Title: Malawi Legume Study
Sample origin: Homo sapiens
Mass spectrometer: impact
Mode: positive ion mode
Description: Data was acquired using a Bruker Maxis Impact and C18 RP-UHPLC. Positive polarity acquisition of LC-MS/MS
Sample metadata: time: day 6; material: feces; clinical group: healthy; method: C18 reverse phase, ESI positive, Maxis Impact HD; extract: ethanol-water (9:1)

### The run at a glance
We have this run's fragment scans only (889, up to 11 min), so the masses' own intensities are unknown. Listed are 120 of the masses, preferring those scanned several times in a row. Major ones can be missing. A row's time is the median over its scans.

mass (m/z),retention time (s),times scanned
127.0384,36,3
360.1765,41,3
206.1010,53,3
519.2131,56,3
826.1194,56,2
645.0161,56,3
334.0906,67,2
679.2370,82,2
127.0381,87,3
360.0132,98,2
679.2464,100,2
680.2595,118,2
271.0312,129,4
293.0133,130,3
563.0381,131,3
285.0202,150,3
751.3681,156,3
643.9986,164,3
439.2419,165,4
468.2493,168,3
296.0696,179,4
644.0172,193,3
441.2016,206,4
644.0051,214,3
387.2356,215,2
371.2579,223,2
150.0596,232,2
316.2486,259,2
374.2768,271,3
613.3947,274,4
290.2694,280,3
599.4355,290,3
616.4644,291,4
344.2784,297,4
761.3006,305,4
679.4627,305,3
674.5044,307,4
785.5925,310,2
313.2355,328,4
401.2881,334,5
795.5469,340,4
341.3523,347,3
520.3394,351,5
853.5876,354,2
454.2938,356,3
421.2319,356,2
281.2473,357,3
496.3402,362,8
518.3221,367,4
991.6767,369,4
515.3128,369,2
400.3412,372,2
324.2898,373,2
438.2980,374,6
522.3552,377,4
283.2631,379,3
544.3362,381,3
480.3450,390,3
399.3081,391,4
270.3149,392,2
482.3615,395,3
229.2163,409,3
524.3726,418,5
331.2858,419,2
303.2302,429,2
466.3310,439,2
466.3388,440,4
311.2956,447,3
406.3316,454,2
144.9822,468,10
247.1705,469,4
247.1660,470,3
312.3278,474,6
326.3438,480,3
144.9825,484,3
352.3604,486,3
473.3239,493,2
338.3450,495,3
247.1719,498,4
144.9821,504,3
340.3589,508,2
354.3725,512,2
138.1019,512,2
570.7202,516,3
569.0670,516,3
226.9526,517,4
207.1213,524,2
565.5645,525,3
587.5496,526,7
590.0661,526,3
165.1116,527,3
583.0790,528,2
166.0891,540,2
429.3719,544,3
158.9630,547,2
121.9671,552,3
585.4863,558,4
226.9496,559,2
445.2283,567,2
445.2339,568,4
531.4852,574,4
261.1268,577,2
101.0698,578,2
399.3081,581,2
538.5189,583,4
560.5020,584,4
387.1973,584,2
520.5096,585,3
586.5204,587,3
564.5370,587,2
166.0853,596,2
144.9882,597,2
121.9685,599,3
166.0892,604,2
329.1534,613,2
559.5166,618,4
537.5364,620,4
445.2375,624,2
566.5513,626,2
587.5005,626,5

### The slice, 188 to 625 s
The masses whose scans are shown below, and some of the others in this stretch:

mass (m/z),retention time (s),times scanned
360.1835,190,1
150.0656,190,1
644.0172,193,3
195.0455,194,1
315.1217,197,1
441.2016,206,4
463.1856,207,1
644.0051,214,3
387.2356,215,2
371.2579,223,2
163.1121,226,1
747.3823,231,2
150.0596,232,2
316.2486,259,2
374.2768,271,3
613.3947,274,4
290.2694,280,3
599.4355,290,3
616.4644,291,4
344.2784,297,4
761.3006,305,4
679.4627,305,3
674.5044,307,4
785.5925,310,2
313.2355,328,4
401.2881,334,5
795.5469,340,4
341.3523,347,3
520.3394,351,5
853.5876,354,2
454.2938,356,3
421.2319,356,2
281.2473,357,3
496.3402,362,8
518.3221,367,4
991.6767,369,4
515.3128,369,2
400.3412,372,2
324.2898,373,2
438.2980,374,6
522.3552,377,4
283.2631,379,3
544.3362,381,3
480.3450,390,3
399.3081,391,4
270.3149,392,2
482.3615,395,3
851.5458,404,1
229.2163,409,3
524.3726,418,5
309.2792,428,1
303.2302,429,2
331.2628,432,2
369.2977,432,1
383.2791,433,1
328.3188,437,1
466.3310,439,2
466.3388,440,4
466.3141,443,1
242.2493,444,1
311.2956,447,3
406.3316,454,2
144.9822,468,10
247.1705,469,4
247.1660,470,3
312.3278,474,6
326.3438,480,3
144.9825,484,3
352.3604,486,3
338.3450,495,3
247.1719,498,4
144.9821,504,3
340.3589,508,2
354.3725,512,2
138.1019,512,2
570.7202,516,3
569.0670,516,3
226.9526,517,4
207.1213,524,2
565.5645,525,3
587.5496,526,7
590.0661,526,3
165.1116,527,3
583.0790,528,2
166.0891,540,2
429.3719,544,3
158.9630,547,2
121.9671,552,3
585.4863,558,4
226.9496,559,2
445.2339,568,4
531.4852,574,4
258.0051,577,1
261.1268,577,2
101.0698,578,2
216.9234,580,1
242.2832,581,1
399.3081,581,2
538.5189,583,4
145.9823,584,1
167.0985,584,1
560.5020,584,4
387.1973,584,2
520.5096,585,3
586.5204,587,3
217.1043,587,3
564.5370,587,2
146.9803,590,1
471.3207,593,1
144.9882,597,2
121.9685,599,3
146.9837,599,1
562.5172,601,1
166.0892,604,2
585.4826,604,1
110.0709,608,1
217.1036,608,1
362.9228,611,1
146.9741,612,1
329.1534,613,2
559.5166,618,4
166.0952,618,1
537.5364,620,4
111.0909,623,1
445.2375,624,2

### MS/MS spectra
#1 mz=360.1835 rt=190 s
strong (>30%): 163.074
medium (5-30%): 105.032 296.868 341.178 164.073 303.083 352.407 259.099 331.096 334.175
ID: Best ion formula, uncertain: C20H26NO5+. This scan alone may not settle the call.

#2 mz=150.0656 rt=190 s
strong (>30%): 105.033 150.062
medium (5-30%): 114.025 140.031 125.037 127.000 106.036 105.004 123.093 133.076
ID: Best ion formula, uncertain: C7H8N3O+. This scan alone may not settle the call.

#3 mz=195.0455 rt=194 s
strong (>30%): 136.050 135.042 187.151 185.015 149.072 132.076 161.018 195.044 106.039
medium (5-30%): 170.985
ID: Best ion formula, uncertain: C8H12NaO2S+. Another ion of the same compound would help confirm this.

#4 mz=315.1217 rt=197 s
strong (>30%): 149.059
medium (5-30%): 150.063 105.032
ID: [M+H]+ of C18H18O5, probably Diethylene glycol dibenzoate, O=C(OCCOCCOC(=O)c1ccccc1)c1ccccc1. Estimated probability 0.84.
Fragment ions: m/z 105.032 C7H5O+ benzoyl | m/z 149.059 C9H9O2+ (piece *CCOC(=O)c1ccccc1)
Ranked candidates for C18H18O5 [M+H]+: Diethylene glycol dibenzoate, O=C(OCCOCCOC(=O)c1ccccc1)c1ccccc1 0.84 | other 0.16

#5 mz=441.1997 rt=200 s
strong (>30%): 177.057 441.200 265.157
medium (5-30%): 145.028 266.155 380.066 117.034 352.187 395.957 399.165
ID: [M+H]+ of C24H28N2O6; a weak lead is Diferuloyl putrescine, COc1cc(C=CC(=O)NCCCCNC(=O)C=Cc2ccc(O)c(OC)c2)ccc1O or something close to it. Estimated probability 0.61.
Fragment ions: m/z 117.034 C8H5O+ | m/z 145.028 C9H5O2+ | m/z 265.157 C19H21O+ loss of C5H8N2O5 | m/z 266.155 C18H20NO+ loss of C6H9NO5 | m/z 441.200 precursor
Ranked candidates for C24H28N2O6 [M+H]+: Diferuloyl putrescine, COc1cc(C=CC(=O)NCCCCNC(=O)C=Cc2ccc(O)c(OC)c2)ccc1O 0.37 | COc1ccc(C=CC(=O)NCCCCNC(=O)C=Cc2ccc(OC)c(O)c2)cc1O 0.05 | other 0.58

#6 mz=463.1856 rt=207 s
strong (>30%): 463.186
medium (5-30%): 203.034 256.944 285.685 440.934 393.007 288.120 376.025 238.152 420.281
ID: Comes out with scan 5, and the two masses fit one molecule, C24H28N2O6, as [M+H]+ there and [M+Na]+ here. That would make the ion C24H28N2NaO6+.

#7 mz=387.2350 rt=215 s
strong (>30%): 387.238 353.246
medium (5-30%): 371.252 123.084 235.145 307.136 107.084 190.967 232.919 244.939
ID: Mass differences fit H2S to 353.246. Formula: undetermined. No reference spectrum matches.

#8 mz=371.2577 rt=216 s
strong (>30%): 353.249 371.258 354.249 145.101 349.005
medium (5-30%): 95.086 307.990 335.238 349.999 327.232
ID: Ion formula C24H35O3+; adduct and structure open. Some main peaks are unassigned, so the spectrum may be mixed.

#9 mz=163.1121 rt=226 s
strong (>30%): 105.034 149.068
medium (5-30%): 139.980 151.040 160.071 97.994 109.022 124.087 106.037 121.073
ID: Best ion formula, uncertain: C11H15O+.

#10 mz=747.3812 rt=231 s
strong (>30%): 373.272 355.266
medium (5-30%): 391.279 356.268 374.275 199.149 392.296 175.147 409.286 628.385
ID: Likely formula C36H58O16 ([M+H]+, ion C36H59O16+).

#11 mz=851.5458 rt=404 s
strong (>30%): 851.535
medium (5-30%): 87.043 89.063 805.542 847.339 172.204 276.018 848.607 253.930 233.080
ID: Mass differences fit CH2O2 to 805.542. Fragments with one fitting formula: 87.043 C4H7O2+. Formula: undetermined. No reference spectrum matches.

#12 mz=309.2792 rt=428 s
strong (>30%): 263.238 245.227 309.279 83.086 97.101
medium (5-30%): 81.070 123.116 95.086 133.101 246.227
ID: [M+H]+ of FA 18:2 ethyl ester, C20H36O2; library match, given at the level the spectrum supports.
Fragment ions: m/z 81.070 C6H9+ | m/z 83.086 C6H11+ | m/z 95.086 C7H11+ | m/z 97.101 C7H13+ | m/z 123.116 C9H15+ loss of C11H22O2 | m/z 133.101 C10H13+ | m/z 245.227 C18H29+ | m/z 263.238 C18H31O+ loss of C2H6O | m/z 309.279 precursor

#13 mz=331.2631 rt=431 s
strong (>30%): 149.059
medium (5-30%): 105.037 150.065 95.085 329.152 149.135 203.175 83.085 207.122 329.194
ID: Elutes with scan 12, and the two masses fit one molecule, C20H36O2, as [M+H]+ there and [M+Na]+ here. Going by this scan only: Best ion formula, uncertain: C22H35O2+. Estimated probability 0.83.
Fragment ions: m/z 83.085 C6H11+ | m/z 95.085 C7H11+ | m/z 149.059 C9H9O2+ loss of C13H26

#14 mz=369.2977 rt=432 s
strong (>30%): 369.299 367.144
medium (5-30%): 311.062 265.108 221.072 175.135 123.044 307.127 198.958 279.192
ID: Best ion formula, uncertain: C22H41O4+. This scan alone may not settle the call.

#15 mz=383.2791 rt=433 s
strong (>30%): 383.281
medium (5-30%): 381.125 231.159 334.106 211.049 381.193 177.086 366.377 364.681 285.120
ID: Best ion formula, uncertain: C22H39O5+. This scan alone may not settle the call.

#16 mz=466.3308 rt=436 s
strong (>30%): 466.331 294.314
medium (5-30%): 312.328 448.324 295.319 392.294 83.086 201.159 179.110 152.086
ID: Best ion formula, uncertain: C23H49NO6P+.

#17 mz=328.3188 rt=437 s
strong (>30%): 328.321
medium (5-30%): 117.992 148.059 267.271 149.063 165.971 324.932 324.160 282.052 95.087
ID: Best ion formula, uncertain: C20H42NO2+. This scan alone may not settle the call.

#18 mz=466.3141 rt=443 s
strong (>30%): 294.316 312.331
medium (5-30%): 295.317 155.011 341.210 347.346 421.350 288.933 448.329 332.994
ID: Best ion formula, uncertain: C24H45NNaO6+. Estimated probability 0.54.
Fragment ions: m/z 294.316 C20H40N+ loss of C4H5NaO6

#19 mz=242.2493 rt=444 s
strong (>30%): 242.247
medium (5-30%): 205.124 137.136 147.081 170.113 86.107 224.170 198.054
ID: Best ion formula, uncertain: C15H32NO+. This scan alone may not settle the call.

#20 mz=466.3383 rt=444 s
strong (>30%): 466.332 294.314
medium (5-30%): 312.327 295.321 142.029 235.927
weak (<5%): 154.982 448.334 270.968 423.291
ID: Candidate ion formulas, none certain: C23H48NO8+ 0.56. The first would be C23H44O8 as [M+NH4]+. Assuming C23H48NO8+: assigned product ions: 312.327 C20H42NO+, 294.314 C20H40N+. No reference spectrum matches.

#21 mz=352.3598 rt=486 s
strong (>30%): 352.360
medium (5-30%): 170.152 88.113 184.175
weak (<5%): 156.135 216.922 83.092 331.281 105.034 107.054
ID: Fragments with one fitting formula: 88.113 C5H14N+. Formula: undetermined. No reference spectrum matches.

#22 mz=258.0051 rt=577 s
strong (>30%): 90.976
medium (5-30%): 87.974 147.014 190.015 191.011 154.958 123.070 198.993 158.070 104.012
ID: Reads as inorganic or metal-containing ion. This scan alone may not settle the call. Estimated probability 0.58.

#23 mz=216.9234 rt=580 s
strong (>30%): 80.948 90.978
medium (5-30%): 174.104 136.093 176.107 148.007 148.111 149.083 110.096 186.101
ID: Best ion formula, uncertain: C5H4Cl3O3+. This scan alone may not settle the call.

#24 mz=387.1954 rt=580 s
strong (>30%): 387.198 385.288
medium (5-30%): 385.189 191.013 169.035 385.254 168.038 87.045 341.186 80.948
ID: Fragments with one fitting formula: 87.045 C4H7O2+. Formula: undetermined. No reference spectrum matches.

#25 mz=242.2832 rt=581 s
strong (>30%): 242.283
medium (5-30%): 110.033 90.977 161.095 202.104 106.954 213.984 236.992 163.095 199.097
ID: Best ion formula, uncertain: C16H36N+. This scan alone may not settle the call.

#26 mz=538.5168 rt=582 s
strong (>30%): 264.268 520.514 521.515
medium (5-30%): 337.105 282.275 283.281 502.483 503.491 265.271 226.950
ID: Likely formula C34H67NO3 ([M+H]+, ion C34H68NO3+).

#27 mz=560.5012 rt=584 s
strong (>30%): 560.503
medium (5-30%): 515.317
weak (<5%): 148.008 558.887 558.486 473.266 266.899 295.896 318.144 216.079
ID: Appears at about the same time as scan 26, and the two masses fit one molecule, C34H67NO3, as [M+H]+ there and [M+Na]+ here. Going by this scan only: Best ion formula, uncertain: C36H66NO3+. This scan alone may not settle the call.

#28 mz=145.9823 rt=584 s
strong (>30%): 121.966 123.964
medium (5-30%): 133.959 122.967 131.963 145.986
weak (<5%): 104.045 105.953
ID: Reads as inorganic or metal-containing ion. Estimated probability 0.80.

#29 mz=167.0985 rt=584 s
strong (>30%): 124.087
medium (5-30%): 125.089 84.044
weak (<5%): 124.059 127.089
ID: Best ion formula, uncertain: C6H13N3NaO+. The selected precursor is its M+1 isotope peak. Estimated probability 0.70.

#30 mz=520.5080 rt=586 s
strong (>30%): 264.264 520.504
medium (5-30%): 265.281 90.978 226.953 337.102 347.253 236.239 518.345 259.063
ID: Appears at about the same time as scan 26, and the two masses fit one molecule, C34H67NO3, as [M+H]+ there and [M+H-H2O]+ here. The ion is then C34H66NO2+.

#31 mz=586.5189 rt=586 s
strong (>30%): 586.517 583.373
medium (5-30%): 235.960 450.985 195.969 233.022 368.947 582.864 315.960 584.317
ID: Ion formula C36H69NNaO3+; adduct and structure open. Another ion of the same compound would help confirm this. Some main peaks are unassigned, so the spectrum may be mixed.

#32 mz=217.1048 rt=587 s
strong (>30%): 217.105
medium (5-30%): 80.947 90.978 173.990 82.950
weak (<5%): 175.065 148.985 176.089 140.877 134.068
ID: Reads as inorganic or metal-containing ion. Estimated probability 0.80.

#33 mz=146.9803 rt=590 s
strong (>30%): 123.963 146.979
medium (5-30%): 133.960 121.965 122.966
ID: Reads as inorganic or metal-containing ion. Estimated probability 0.80.

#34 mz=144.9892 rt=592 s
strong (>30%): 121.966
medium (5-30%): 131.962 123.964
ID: Reads as inorganic or metal-containing ion. Estimated probability 0.80.

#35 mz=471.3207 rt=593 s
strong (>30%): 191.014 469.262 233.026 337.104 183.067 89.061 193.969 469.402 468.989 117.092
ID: Fragments with one fitting formula: 117.092 C6H13O2+, 89.061 C4H9O2+. Formula: undetermined. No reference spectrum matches.

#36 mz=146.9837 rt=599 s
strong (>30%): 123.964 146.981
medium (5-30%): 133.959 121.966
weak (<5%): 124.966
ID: Reads as inorganic or metal-containing ion. Estimated probability 0.80.

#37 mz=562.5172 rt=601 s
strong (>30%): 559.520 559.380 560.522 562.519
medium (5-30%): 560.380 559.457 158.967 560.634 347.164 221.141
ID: Best ion formula, uncertain: C36H68NO3+. This scan alone may not settle the call. Some main peaks are unassigned, so the spectrum may be mixed.

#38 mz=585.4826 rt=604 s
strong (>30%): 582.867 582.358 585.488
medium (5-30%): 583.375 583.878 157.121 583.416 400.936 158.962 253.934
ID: Best ion formula, uncertain: C36H66NaO4+. This scan alone may not settle the call. Some main peaks are unassigned, so the spectrum may be mixed.

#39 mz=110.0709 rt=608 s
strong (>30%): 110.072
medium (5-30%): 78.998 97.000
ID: Best ion formula, uncertain: C5H8N3+. This scan alone may not settle the call.

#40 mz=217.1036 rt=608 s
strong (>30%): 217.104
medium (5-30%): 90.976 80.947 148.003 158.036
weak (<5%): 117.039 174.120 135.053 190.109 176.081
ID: Reads as inorganic or metal-containing ion. This scan alone may not settle the call. Estimated probability 0.71.

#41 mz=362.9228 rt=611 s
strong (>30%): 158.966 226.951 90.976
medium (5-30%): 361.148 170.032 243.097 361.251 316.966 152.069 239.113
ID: Reads as salt cluster ion. Estimated probability 0.80.

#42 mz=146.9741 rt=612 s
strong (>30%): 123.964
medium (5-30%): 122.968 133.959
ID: Reads as inorganic or metal-containing ion. Estimated probability 0.80.

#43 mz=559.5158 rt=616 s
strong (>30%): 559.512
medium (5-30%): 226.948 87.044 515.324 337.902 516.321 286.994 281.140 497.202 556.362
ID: Fragments with one fitting formula: 87.044 C4H7O2+. Formula: undetermined. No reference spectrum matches.

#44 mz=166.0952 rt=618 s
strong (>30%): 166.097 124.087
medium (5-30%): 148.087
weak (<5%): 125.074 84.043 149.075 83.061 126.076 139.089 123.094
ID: Likely formula C8H11N3O ([M+H]+, ion C8H12N3O+). Estimated probability 0.88.
Fragment ions: m/z 83.061 C4H7N2+ loss of C4H5NO | m/z 84.043 C4H6NO+ loss of C4H6N2 | m/z 124.087 C6H10N3+ loss of C2H2O | m/z 148.087 C8H10N3+ loss of H2O | m/z 166.097 precursor
Ranked candidates for C8H11N3O [M+H]+: CC(=O)Nc1ccc(C)c(N)n1 (in silico) 0.08 | CC(=O)Nc1cc(C)cc(N)n1 (in silico) 0.04 | CC(=O)Nc1nc(N)ccc1C (in silico) 0.03 | other 0.85

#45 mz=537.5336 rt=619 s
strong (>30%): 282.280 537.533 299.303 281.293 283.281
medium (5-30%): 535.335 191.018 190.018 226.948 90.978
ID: Best ion formula, uncertain: C34H69N2O2+.

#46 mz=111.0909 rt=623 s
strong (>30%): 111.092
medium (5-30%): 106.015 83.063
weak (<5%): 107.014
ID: Best ion formula, uncertain: C6H11N2+. This scan alone may not settle the call.

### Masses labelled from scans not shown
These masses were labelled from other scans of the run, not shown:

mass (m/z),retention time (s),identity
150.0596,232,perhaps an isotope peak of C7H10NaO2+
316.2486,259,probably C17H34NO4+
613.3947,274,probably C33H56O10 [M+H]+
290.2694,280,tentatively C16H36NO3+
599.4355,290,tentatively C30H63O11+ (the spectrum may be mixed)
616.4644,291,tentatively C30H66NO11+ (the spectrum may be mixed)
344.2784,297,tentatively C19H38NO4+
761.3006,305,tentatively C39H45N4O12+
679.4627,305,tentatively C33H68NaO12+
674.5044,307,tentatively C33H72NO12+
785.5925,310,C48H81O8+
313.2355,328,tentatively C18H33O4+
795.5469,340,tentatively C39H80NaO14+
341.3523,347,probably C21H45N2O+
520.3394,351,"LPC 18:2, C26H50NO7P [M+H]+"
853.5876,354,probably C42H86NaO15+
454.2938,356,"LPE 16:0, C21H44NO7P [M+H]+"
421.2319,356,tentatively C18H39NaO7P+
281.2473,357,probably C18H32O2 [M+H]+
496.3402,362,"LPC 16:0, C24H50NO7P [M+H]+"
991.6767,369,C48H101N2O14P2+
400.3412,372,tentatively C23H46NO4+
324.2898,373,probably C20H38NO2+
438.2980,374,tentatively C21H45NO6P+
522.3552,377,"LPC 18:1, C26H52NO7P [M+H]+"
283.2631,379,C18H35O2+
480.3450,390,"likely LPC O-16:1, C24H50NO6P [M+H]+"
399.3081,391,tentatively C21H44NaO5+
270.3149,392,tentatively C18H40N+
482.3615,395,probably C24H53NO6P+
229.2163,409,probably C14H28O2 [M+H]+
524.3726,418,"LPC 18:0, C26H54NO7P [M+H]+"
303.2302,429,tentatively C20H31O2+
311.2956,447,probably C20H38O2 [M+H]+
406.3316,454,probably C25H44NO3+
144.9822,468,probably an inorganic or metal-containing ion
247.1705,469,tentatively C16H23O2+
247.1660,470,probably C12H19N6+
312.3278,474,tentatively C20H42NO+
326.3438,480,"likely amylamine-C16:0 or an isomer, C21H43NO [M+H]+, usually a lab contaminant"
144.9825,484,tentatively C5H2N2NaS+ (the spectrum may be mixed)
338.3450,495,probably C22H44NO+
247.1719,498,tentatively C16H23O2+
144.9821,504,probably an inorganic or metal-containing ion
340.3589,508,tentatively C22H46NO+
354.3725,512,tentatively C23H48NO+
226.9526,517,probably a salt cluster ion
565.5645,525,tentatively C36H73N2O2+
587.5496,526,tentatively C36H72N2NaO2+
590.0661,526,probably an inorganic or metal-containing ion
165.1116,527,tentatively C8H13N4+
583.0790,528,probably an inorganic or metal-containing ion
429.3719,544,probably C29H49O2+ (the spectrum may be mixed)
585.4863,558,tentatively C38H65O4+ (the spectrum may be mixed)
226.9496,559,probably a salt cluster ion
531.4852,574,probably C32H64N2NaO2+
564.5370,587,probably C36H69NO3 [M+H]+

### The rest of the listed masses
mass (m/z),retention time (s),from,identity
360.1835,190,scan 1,tentatively C20H26NO5+
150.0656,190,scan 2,tentatively C7H8N3O+
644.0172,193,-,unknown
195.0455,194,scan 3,tentatively C8H12NaO2S+
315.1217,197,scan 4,"likely Diethylene glycol dibenzoate, C18H18O5 [M+H]+, usually a lab contaminant"
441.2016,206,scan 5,"tentatively Diferuloyl putrescine or an isomer, C24H28N2O6 [M+H]+"
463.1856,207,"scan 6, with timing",probably [M+Na]+ of the molecule that gives 441.2016 (tentatively Diferuloyl putrescine or an isomer)
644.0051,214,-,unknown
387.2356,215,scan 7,unknown
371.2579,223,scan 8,probably C24H35O3+ (the spectrum may be mixed)
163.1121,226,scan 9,tentatively C11H15O+
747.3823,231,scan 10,probably C36H58O16 [M+H]+
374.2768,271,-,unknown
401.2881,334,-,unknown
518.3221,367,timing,probably [M+Na]+ of the molecule that gives 496.3402 (LPC 16:0)
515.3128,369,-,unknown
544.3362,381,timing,probably [M+Na]+ of the molecule that gives 522.3552 (LPC 18:1)
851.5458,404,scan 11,unknown
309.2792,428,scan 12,"putatively FA 18:2 ethyl ester, C20H36O2 [M+H]+"
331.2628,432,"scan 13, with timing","tentatively C22H35O2+, though it may just be [M+Na]+ of the molecule that gives 309.2792 (putatively FA 18:2 ethyl ester)"
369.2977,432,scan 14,tentatively C22H41O4+
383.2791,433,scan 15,tentatively C22H39O5+
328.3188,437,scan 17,tentatively C20H42NO2+
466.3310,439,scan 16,tentatively C23H49NO6P+
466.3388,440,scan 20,unknown
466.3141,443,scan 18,tentatively C24H45NNaO6+
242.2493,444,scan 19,tentatively C15H32NO+
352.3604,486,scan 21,unknown
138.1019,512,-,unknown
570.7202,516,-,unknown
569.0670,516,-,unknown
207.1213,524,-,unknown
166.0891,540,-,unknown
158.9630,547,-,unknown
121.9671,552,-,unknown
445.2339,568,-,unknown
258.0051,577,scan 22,probably an inorganic or metal-containing ion
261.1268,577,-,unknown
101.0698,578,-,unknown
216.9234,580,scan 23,tentatively C5H4Cl3O3+
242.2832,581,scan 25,tentatively C16H36N+
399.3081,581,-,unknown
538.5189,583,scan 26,probably C34H67NO3 [M+H]+
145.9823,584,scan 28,probably an inorganic or metal-containing ion
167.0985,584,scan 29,perhaps an isotope peak of C6H13N3NaO+
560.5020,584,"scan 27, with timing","tentatively C36H66NO3+, though it may just be [M+Na]+ of the molecule that gives 538.5189 (C34H67NO3)"
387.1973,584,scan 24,unknown
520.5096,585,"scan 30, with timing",probably [M+H-H2O]+ of the molecule that gives 538.5189 (C34H67NO3)
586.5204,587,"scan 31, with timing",probably [M+Na]+ of the molecule that gives 564.5370 (C36H69NO3)
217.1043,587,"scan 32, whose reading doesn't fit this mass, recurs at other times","unknown (perhaps background, or a peak's tail)"
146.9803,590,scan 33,probably an inorganic or metal-containing ion
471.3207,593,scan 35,unknown
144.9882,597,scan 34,probably an inorganic or metal-containing ion
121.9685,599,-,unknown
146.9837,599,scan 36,probably an inorganic or metal-containing ion
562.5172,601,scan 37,tentatively C36H68NO3+ (the spectrum may be mixed)
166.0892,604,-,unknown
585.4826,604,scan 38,tentatively C36H66NaO4+ (the spectrum may be mixed)
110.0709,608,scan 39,tentatively C5H8N3+
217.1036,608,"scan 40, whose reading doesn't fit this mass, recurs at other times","unknown (perhaps background, or a peak's tail)"
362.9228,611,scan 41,probably a salt cluster ion
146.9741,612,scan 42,probably an inorganic or metal-containing ion
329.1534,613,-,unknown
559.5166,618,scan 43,unknown
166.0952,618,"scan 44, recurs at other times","probably C8H11N3O [M+H]+ (perhaps background, or a peak's tail)"
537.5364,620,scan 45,tentatively C34H69N2O2+
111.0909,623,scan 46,tentatively C6H11N2+
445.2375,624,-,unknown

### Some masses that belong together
- At 206 s, 2 masses probably come from one molecule, tentatively Diferuloyl putrescine or an isomer (C24H28N2O6): 441.2016 [M+H]+ and 463.1856 [M+Na]+.
- At 362 s, 2 masses probably come from one molecule, LPC 16:0 (C24H50NO7P): 496.3402 [M+H]+ and 518.3221 [M+Na]+.
- At 377 s, 2 masses probably come from one molecule, LPC 18:1 (C26H52NO7P): 522.3552 [M+H]+ and 544.3362 [M+Na]+.
- At 583 s, 2 masses probably come from one molecule, C34H67NO3: 538.5189 [M+H]+ and 520.5096 [M+H-H2O]+.
- At 587 s, 2 masses probably come from one molecule, C36H69NO3: 564.5370 [M+H]+ and 586.5204 [M+Na]+.